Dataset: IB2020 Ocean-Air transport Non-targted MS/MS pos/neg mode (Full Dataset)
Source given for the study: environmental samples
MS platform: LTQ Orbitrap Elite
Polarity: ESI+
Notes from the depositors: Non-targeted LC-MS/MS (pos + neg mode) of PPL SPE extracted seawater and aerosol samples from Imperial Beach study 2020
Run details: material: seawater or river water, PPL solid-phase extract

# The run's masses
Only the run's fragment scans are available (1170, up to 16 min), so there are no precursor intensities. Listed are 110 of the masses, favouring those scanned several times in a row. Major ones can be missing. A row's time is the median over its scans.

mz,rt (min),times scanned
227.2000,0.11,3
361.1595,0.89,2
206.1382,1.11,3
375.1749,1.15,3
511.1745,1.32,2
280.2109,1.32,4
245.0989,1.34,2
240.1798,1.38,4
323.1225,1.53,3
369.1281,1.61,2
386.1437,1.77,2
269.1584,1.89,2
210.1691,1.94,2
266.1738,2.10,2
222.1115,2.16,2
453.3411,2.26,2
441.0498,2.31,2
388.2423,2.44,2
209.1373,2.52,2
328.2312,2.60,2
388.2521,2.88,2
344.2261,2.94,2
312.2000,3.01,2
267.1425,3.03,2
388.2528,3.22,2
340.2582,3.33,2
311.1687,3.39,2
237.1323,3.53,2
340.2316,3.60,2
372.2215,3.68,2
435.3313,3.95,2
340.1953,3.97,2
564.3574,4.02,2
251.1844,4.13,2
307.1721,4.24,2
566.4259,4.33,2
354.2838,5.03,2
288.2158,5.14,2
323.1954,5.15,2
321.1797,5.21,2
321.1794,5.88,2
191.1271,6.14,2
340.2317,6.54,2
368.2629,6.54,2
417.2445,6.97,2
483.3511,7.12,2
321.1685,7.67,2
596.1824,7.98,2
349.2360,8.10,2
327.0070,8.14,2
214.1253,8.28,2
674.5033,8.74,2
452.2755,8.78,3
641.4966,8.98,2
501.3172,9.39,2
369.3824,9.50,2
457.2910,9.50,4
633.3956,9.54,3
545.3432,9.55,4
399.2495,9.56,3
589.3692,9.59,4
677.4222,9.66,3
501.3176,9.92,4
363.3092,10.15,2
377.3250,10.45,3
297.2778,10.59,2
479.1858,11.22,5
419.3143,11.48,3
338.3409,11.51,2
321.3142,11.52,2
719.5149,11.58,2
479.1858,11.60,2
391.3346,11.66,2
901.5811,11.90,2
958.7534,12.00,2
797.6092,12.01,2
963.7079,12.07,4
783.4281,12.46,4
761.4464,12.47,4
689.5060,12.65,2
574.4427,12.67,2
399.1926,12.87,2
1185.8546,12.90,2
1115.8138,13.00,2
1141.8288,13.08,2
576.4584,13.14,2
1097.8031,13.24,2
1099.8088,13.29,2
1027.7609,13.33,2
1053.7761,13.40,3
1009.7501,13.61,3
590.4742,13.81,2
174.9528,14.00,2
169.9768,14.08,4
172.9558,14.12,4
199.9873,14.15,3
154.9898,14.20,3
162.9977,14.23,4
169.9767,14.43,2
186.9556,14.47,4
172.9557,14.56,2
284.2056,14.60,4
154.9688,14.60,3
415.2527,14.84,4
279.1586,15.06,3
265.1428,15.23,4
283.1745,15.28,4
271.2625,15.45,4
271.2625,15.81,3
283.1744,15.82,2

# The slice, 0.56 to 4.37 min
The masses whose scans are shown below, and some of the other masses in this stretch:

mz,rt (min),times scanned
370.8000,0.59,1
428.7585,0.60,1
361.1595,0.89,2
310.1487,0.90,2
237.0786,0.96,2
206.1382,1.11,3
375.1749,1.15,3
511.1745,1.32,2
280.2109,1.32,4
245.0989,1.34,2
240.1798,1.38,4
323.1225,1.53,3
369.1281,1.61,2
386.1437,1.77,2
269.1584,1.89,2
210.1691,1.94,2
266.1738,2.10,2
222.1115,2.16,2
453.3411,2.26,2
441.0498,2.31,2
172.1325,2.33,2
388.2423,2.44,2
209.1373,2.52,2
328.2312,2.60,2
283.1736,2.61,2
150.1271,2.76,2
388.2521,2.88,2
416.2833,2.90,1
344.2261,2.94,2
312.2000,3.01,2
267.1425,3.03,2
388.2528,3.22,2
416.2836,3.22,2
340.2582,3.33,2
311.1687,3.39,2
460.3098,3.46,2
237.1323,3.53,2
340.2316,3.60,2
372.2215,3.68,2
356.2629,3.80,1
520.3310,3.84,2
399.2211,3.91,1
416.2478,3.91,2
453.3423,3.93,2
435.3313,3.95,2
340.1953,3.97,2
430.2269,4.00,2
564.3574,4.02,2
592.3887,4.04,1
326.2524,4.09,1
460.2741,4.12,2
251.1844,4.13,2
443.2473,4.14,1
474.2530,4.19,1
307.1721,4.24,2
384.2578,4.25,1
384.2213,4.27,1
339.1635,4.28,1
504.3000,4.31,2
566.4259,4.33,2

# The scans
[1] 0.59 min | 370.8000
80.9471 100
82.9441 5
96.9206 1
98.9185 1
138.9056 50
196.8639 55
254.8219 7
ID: Likely inorganic or metal-containing ion.

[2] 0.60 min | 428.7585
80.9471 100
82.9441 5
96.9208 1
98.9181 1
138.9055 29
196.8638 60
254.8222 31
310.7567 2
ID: Likely inorganic or metal-containing ion.

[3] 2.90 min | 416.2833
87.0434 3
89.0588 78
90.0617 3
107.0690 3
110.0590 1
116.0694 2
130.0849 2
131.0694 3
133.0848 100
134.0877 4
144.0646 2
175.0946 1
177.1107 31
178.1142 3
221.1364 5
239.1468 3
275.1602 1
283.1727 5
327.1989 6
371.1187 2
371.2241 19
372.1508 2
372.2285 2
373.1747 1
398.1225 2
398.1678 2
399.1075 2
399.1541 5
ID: Ion C18H42NO9+, likely [M+NH4]+ of C18H38O9; structure open.
Structure candidates for C18H38O9 [M+NH4]+, most likely first:
  3,6,9,12,15,18,21,24-octaoxahexacosan-1-ol, CCOCCOCCOCCOCCOCCOCCOCCOCCO 0.41
  something else 0.59
Annotated peaks:
  m/z 89.0588 C4H9O2+
  m/z 133.0848 C6H13O3+
  m/z 177.1107 C8H17O4+
  m/z 221.1364 C10H21O5+
  m/z 283.1727 C12H27O7+ (C6H15NO2 lost)
  m/z 327.1989 C14H31O8+ (C4H11NO lost)
  m/z 371.2241 C16H35O9+ (C2H7N lost)

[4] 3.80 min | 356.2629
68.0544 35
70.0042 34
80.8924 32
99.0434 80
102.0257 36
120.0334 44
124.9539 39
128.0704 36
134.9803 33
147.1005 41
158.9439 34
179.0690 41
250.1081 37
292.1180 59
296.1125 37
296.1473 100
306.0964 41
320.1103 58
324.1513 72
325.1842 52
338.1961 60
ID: Best ion formula, uncertain: C16H38NO7+. A better scan would help confirm this.

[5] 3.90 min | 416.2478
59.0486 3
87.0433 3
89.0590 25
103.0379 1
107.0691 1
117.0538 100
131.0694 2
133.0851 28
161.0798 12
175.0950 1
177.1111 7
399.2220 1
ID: [M+NH4]+ of C17H34O10, probably COC(=O)COCCOCCOCCOCCOCCOCCOCCO.
Structure candidates for C17H34O10 [M+NH4]+, most likely first:
  COC(=O)COCCOCCOCCOCCOCCOCCOCCO 0.70
  O=C(O)CCOCCOCCOCCOCCOCCOCCOCCO 0.04
  something else 0.26
Annotated peaks:
  m/z 89.0590 C4H9O2+ from *CCOCCO
  m/z 117.0538 C5H9O3+
  m/z 133.0851 C6H13O3+ from *CCOCCOCCO
  m/z 161.0798 C7H13O4+
  m/z 177.1111 C8H17O4+ from *CCOCCOCCOCCO

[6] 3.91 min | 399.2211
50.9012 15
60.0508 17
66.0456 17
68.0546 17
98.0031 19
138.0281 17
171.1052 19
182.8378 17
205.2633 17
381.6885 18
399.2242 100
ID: Best ion formula, uncertain: C17H35O10+. A better scan would help confirm this.

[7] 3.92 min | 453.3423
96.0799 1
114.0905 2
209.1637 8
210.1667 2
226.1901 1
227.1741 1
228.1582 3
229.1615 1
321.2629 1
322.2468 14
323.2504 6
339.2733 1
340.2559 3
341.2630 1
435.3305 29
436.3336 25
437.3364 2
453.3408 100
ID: [M+H]+ of C24H44N4O4; best candidate, uncertain: O=C1CCCCCNC(=O)CCCCCNC(=O)CCCCCNC(=O)CCCCCN1. Class: Lactams.
Structure candidates for C24H44N4O4 [M+H]+, most likely first:
  O=C1CCCCCNC(=O)CCCCCNC(=O)CCCCCNC(=O)CCCCCN1 0.65
  something else 0.35
Annotated peaks:
  m/z 114.0905 C6H12NO+
  m/z 209.1637 C12H21N2O+
  m/z 226.1901 C12H24N3O+
  m/z 227.1741 C12H23N2O2+
  m/z 228.1582 C12H22NO3+
  m/z 322.2468 C18H32N3O2+ (C6H13NO2 lost)
  m/z 340.2559 C18H34N3O3+ (C6H11NO lost)
  m/z 435.3305 C24H43N4O3+ (H2O lost)
  m/z 453.3408 C24H45N4O4+ precursor

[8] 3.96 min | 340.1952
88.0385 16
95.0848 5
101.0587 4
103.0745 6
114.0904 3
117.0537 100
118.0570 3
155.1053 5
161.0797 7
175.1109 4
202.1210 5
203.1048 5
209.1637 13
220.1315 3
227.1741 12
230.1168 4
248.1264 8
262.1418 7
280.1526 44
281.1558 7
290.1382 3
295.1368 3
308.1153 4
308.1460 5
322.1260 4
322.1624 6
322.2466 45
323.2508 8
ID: Tentatively CCOC(=O)CCOCCOCCOCCOCC(=O)OC or a related isomer (C14H26O8, [M+NH4]+).
Structure candidates for C14H26O8 [M+NH4]+, most likely first:
  CCOC(=O)CCOCCOCCOCCOCC(=O)OC 0.35
  CCOC(=O)CCOCCOCCOCCOCCC(=O)O 0.06
  something else 0.59
Annotated peaks:
  m/z 95.0848 C7H11+
  m/z 101.0587 C5H9O2+
  m/z 103.0745 C5H11O2+
  m/z 117.0537 C5H9O3+
  m/z 155.1053 C9H15O2+
  m/z 161.0797 C7H13O4+ (C7H17NO4 lost)

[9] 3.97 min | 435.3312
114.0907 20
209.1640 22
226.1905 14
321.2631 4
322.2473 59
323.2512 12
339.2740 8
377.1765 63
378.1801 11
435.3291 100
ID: Elutes with scan 7, and together they fit one molecule, C24H44N4O4, as [M+H]+ there and [M+H-H2O]+ here. That would make the ion C24H43N4O3+.
Annotated peaks:
  m/z 114.0907 C6H12NO+
  m/z 209.1640 C12H21N2O+
  m/z 226.1905 C12H24N3O+
  m/z 321.2631 C18H33N4O+ (C6H10O2 lost)
  m/z 322.2473 C18H32N3O2+ (C6H11NO lost)
  m/z 435.3291 C24H43N4O3+ precursor

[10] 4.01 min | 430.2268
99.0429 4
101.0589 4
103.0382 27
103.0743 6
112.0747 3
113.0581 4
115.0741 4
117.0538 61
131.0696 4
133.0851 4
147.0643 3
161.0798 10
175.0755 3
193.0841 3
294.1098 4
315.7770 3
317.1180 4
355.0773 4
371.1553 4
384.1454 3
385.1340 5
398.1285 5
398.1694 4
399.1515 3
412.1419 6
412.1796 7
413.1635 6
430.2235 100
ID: [M+NH4]+ of C17H32O11; best candidate, uncertain: COC(=O)COCCOCCOCCOCCOCCOCCOCC(=O)O. A better scan would help confirm this.
Structure candidates for C17H32O11 [M+NH4]+, most likely first:
  COC(=O)COCCOCCOCCOCCOCCOCCOCC(=O)O 0.69
  something else 0.31
Annotated peaks:
  m/z 99.0429 C5H7O2+
  m/z 101.0589 C5H9O2+
  m/z 103.0382 C4H7O3+
  m/z 103.0743 C5H11O2+
  m/z 113.0581 C6H9O2+
  m/z 115.0741 C6H11O2+
  m/z 117.0538 C5H9O3+
  m/z 131.0696 C6H11O3+
  m/z 133.0851 C6H13O3+
  m/z 147.0643 C6H11O4+
  m/z 161.0798 C7H13O4+
  m/z 193.0841 C11H13O3+
  m/z 430.2235 C17H36NO11+ precursor

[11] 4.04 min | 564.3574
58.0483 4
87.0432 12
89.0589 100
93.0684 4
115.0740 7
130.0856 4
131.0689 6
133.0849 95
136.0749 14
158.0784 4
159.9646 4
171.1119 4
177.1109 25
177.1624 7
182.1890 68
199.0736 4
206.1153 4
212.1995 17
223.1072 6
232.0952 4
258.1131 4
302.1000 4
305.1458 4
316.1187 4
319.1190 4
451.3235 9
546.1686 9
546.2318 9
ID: Best ion formula, uncertain: C24H54NO13+. Class: Organooxygen compounds.
Annotated peaks:
  m/z 87.0432 C4H7O2+
  m/z 89.0589 C4H9O2+
  m/z 93.0684 C7H9+
  m/z 115.0740 C6H11O2+
  m/z 131.0689 C6H11O3+
  m/z 133.0849 C6H13O3+
  m/z 177.1109 C8H17O4+
  m/z 177.1624 C13H21+
  m/z 182.1890 C12H24N+
  m/z 206.1153 C12H16NO2+
  m/z 212.1995 C13H26NO+
  m/z 232.0952 C13H14NO3+
  m/z 451.3235 C23H47O8+

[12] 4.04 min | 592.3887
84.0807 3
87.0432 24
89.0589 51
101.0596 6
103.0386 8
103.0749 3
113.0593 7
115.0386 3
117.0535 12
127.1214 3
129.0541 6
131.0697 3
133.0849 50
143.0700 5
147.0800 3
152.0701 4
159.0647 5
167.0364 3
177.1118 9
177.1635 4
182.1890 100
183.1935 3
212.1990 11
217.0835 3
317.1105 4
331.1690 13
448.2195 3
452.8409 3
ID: Best ion formula, uncertain: C26H58NO13+. A better scan would help confirm this.
Annotated peaks:
  m/z 87.0432 C4H7O2+
  m/z 89.0589 C4H9O2+
  m/z 101.0596 C5H9O2+
  m/z 103.0386 C4H7O3+
  m/z 113.0593 C6H9O2+
  m/z 117.0535 C5H9O3+
  m/z 129.0541 C6H9O3+
  m/z 133.0849 C6H13O3+
  m/z 143.0700 C7H11O3+
  m/z 152.0701 C8H10NO2+
  m/z 159.0647 C7H11O4+
  m/z 182.1890 C12H24N+
  m/z 212.1990 C13H26NO+

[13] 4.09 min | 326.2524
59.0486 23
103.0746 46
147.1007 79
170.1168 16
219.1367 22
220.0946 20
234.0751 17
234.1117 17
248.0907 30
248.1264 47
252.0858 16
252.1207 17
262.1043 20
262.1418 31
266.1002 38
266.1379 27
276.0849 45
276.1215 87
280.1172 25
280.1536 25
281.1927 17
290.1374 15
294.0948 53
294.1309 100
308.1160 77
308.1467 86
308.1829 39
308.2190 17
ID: Best ion formula, uncertain: C15H36NO6+. This spectrum alone may not be enough to confirm it.

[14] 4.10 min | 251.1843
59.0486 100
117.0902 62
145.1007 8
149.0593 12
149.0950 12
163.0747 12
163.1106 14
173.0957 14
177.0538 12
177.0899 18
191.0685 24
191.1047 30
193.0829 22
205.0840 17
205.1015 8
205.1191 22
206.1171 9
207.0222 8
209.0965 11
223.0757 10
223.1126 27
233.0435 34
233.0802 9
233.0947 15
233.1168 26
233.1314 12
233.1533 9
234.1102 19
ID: Ion C12H27O5+, likely [M+H]+ of C12H26O5; structure open.

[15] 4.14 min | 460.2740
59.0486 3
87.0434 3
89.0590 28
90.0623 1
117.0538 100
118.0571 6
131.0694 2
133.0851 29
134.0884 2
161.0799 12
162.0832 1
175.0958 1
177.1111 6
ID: [M+NH4]+ of C19H38O11, probably COC(=O)COCCOCCOCCOCCOCCOCCOCCOCCO.
Structure candidates for C19H38O11 [M+NH4]+, most likely first:
  COC(=O)COCCOCCOCCOCCOCCOCCOCCOCCO 0.74
  O=C(O)CCOCCOCCOCCOCCOCCOCCOCCOCCO 0.05
  something else 0.21
Annotated peaks:
  m/z 89.0590 C4H9O2+ from *CCOCCO
  m/z 117.0538 C5H9O3+
  m/z 133.0851 C6H13O3+ from *CCOCCOCCO
  m/z 161.0799 C7H13O4+
  m/z 177.1111 C8H17O4+ from *CCOCCOCCOCCO

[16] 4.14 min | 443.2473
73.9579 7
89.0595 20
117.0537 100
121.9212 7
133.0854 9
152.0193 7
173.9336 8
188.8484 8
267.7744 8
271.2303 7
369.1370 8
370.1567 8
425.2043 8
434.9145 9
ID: Comes out with scan 15, and the two masses fit one molecule, C19H38O11, as [M+NH4]+ there and [M+H]+ here. The ion is then C19H39O11+.
Structure candidates for C19H38O11 [M+H]+, most likely first:
  O=C(O)CCOCCOCCOCCOCCOCCOCCOCCOCCO 0.46
  something else 0.54
Annotated peaks:
  m/z 89.0595 C4H9O2+
  m/z 117.0537 C5H9O3+
  m/z 133.0854 C6H13O3+

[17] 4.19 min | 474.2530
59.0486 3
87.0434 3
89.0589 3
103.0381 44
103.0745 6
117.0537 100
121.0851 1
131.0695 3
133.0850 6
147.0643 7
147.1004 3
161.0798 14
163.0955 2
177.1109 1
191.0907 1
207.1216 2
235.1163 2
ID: [M+NH4]+ of C19H36O12, probably COC(=O)COCCOCCOCCOCCOCCOCCOCCOCC(=O)O.
Structure candidates for C19H36O12 [M+NH4]+, most likely first:
  COC(=O)COCCOCCOCCOCCOCCOCCOCCOCC(=O)O 0.72
  something else 0.28
Annotated peaks:
  m/z 103.0381 C4H7O3+
  m/z 103.0745 C5H11O2+
  m/z 117.0537 C5H9O3+ from *CCOCC(=O)OC
  m/z 133.0850 C6H13O3+
  m/z 147.0643 C6H11O4+
  m/z 161.0798 C7H13O4+ from *CCOCCOCC(=O)OC

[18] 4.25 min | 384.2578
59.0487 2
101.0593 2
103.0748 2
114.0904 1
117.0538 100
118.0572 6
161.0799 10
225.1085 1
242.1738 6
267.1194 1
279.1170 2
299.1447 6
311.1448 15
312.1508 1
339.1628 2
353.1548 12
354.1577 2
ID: Best ion formula, uncertain: C17H38NO8+.
Annotated peaks:
  m/z 117.0538 C5H9O3+
  m/z 161.0799 C7H13O4+

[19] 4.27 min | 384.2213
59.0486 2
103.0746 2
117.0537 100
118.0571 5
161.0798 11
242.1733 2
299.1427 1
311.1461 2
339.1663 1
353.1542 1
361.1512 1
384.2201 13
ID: [M+NH4]+ of C16H30O9; best candidate, uncertain: CCOC(=O)CCOCCOCCOCCOCCOCC(=O)OC.
Structure candidates for C16H30O9 [M+NH4]+, most likely first:
  CCOC(=O)CCOCCOCCOCCOCCOCC(=O)OC 0.66
  something else 0.34
Annotated peaks:
  m/z 117.0537 C5H9O3+
  m/z 161.0798 C7H13O4+
  m/z 384.2201 C16H34NO9+ precursor

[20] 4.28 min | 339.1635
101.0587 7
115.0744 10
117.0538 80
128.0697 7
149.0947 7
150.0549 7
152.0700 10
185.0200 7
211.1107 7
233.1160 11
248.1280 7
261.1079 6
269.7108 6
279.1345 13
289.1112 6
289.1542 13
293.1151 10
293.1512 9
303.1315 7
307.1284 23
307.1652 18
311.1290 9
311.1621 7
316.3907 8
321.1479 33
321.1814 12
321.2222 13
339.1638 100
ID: Best ion formula, uncertain: C14H27O9+. A better scan would help confirm this.

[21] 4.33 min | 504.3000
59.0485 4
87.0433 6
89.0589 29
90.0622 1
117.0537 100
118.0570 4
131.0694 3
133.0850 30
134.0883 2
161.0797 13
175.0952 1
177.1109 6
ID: [M+NH4]+ of C21H42O12, probably COC(=O)COCCOCCOCCOCCOCCOCCOCCOCCOCCO.
Structure candidates for C21H42O12 [M+NH4]+, most likely first:
  COC(=O)COCCOCCOCCOCCOCCOCCOCCOCCOCCO 0.79
  something else 0.21
Annotated peaks:
  m/z 87.0433 C4H7O2+
  m/z 89.0589 C4H9O2+ from *CCOCCO
  m/z 117.0537 C5H9O3+
  m/z 133.0850 C6H13O3+ from *CCOCCOCCO
  m/z 161.0797 C7H13O4+
  m/z 177.1109 C8H17O4+ from *CCOCCOCCOCCO

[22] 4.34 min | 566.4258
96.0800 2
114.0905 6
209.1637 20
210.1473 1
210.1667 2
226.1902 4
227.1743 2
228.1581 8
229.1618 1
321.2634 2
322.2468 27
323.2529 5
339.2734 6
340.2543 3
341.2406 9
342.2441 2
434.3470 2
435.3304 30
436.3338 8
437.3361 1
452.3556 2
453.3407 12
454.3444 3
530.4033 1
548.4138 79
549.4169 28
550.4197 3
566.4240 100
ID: Ion C30H56N5O5+, likely [M+H]+ of C30H55N5O5; structure open.
Structure candidates for C30H55N5O5 [M+H]+, most likely first:
  O=C1CCCCCNC(=O)CCCCCNC(=O)CCCCCNC(=O)CCCCCNC(=O)CCCCCN1 0.45
  something else 0.55
Annotated peaks:
  m/z 114.0905 C6H12NO+
  m/z 209.1637 C12H21N2O+
  m/z 226.1902 C12H24N3O+
  m/z 228.1581 C12H22NO3+
  m/z 322.2468 C18H32N3O2+
  m/z 339.2734 C18H35N4O2+
  m/z 341.2406 C18H33N2O4+
  m/z 435.3304 C24H43N4O3+ (C6H13NO2 lost)
  m/z 453.3407 C24H45N4O4+ (C6H11NO lost)
  m/z 548.4138 C30H54N5O4+ (H2O lost)
  m/z 566.4240 C30H56N5O5+ precursor

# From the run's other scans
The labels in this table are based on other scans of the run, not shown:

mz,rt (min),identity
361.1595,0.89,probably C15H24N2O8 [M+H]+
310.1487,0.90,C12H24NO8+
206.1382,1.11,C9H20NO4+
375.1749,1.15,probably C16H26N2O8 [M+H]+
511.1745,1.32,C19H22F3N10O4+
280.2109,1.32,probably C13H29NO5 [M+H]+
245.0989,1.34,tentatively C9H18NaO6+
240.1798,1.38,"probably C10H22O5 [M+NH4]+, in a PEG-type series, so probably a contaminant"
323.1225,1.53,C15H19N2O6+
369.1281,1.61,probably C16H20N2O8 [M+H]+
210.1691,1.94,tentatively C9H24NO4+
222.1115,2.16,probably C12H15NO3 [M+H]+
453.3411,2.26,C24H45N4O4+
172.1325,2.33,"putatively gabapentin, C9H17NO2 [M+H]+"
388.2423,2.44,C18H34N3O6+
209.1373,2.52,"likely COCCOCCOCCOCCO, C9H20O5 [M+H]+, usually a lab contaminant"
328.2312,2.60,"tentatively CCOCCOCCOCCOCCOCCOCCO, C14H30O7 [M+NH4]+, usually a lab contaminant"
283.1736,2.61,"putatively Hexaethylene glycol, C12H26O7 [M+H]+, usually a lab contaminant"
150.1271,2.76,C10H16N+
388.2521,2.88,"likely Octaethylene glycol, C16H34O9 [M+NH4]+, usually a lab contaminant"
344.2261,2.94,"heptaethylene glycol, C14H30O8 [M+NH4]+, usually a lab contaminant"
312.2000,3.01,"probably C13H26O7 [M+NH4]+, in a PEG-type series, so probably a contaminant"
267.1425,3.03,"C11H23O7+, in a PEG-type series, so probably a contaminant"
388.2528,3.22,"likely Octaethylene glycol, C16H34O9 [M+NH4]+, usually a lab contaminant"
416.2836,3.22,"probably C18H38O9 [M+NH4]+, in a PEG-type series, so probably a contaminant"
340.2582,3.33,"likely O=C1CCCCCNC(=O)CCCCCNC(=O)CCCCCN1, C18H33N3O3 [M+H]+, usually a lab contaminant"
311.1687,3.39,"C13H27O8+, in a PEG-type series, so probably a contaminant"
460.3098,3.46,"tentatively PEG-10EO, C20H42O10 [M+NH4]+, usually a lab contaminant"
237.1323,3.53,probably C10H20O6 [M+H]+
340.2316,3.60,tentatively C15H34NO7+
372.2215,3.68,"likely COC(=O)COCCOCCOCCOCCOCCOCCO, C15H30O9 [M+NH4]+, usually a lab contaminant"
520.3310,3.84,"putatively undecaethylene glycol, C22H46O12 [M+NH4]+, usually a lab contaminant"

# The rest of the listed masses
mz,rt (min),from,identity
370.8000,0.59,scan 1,probably an inorganic or metal-containing ion
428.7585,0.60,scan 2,probably an inorganic or metal-containing ion
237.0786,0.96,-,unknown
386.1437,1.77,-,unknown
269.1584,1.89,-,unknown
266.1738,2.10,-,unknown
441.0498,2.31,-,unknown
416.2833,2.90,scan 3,"probably C18H38O9 [M+NH4]+, in a PEG-type series, so probably a contaminant"
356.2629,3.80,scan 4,tentatively C16H38NO7+
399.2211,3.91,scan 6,"tentatively C17H35O10+, in a PEG-type series, so probably a contaminant"
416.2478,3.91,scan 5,"likely COC(=O)COCCOCCOCCOCCOCCOCCOCCO, C17H34O10 [M+NH4]+, usually a lab contaminant"
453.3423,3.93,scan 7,"tentatively O=C1CCCCCNC(=O)CCCCCNC(=O)CCCCCNC(=O)CCCCCN1, C24H44N4O4 [M+H]+, usually a lab contaminant"
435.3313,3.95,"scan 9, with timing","probably [M+H-H2O]+ of the molecule that gives 453.3423 (tentatively O=C1CCCCCNC(=O)CCCCCNC(=O)CCCCCNC(=O)CCCCCN1), usually a lab contaminant"
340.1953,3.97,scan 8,"tentatively CCOC(=O)CCOCCOCCOCCOCC(=O)OC or an isomer, C14H26O8 [M+NH4]+, usually a lab contaminant"
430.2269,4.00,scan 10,"tentatively COC(=O)COCCOCCOCCOCCOCCOCCOCC(=O)O, C17H32O11 [M+NH4]+, usually a lab contaminant"
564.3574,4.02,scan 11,tentatively C24H54NO13+
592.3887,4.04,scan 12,tentatively C26H58NO13+
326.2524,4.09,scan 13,tentatively C15H36NO6+
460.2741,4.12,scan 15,"likely COC(=O)COCCOCCOCCOCCOCCOCCOCCOCCO, C19H38O11 [M+NH4]+, usually a lab contaminant"
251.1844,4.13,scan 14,probably C12H26O5 [M+H]+
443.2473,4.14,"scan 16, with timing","probably [M+H]+ of the molecule that gives 460.2741 (likely COC(=O)COCCOCCOCCOCCOCCOCCOCCOCCO), usually a lab contaminant"
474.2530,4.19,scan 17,"likely COC(=O)COCCOCCOCCOCCOCCOCCOCCOCC(=O)O, C19H36O12 [M+NH4]+, usually a lab contaminant"
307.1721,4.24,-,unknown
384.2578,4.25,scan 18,tentatively C17H38NO8+
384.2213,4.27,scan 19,"tentatively CCOC(=O)CCOCCOCCOCCOCCOCC(=O)OC, C16H30O9 [M+NH4]+, usually a lab contaminant"
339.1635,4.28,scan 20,tentatively C14H27O9+
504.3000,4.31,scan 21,"likely COC(=O)COCCOCCOCCOCCOCCOCCOCCOCCOCCO, C21H42O12 [M+NH4]+, usually a lab contaminant"
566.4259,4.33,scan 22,probably C30H55N5O5 [M+H]+

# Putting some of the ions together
- At 3.93 min, 2 masses probably come from one molecule, tentatively O=C1CCCCCNC(=O)CCCCCNC(=O)CCCCCNC(=O)CCCCCN1 (C24H44N4O4), usually a lab contaminant: 453.3423 [M+H]+ and 435.3313 [M+H-H2O]+.
- At 4.12 min, 2 masses probably come from one molecule, likely COC(=O)COCCOCCOCCOCCOCCOCCOCCOCCO (C19H38O11), usually a lab contaminant: 460.2741 [M+NH4]+ and 443.2473 [M+H]+.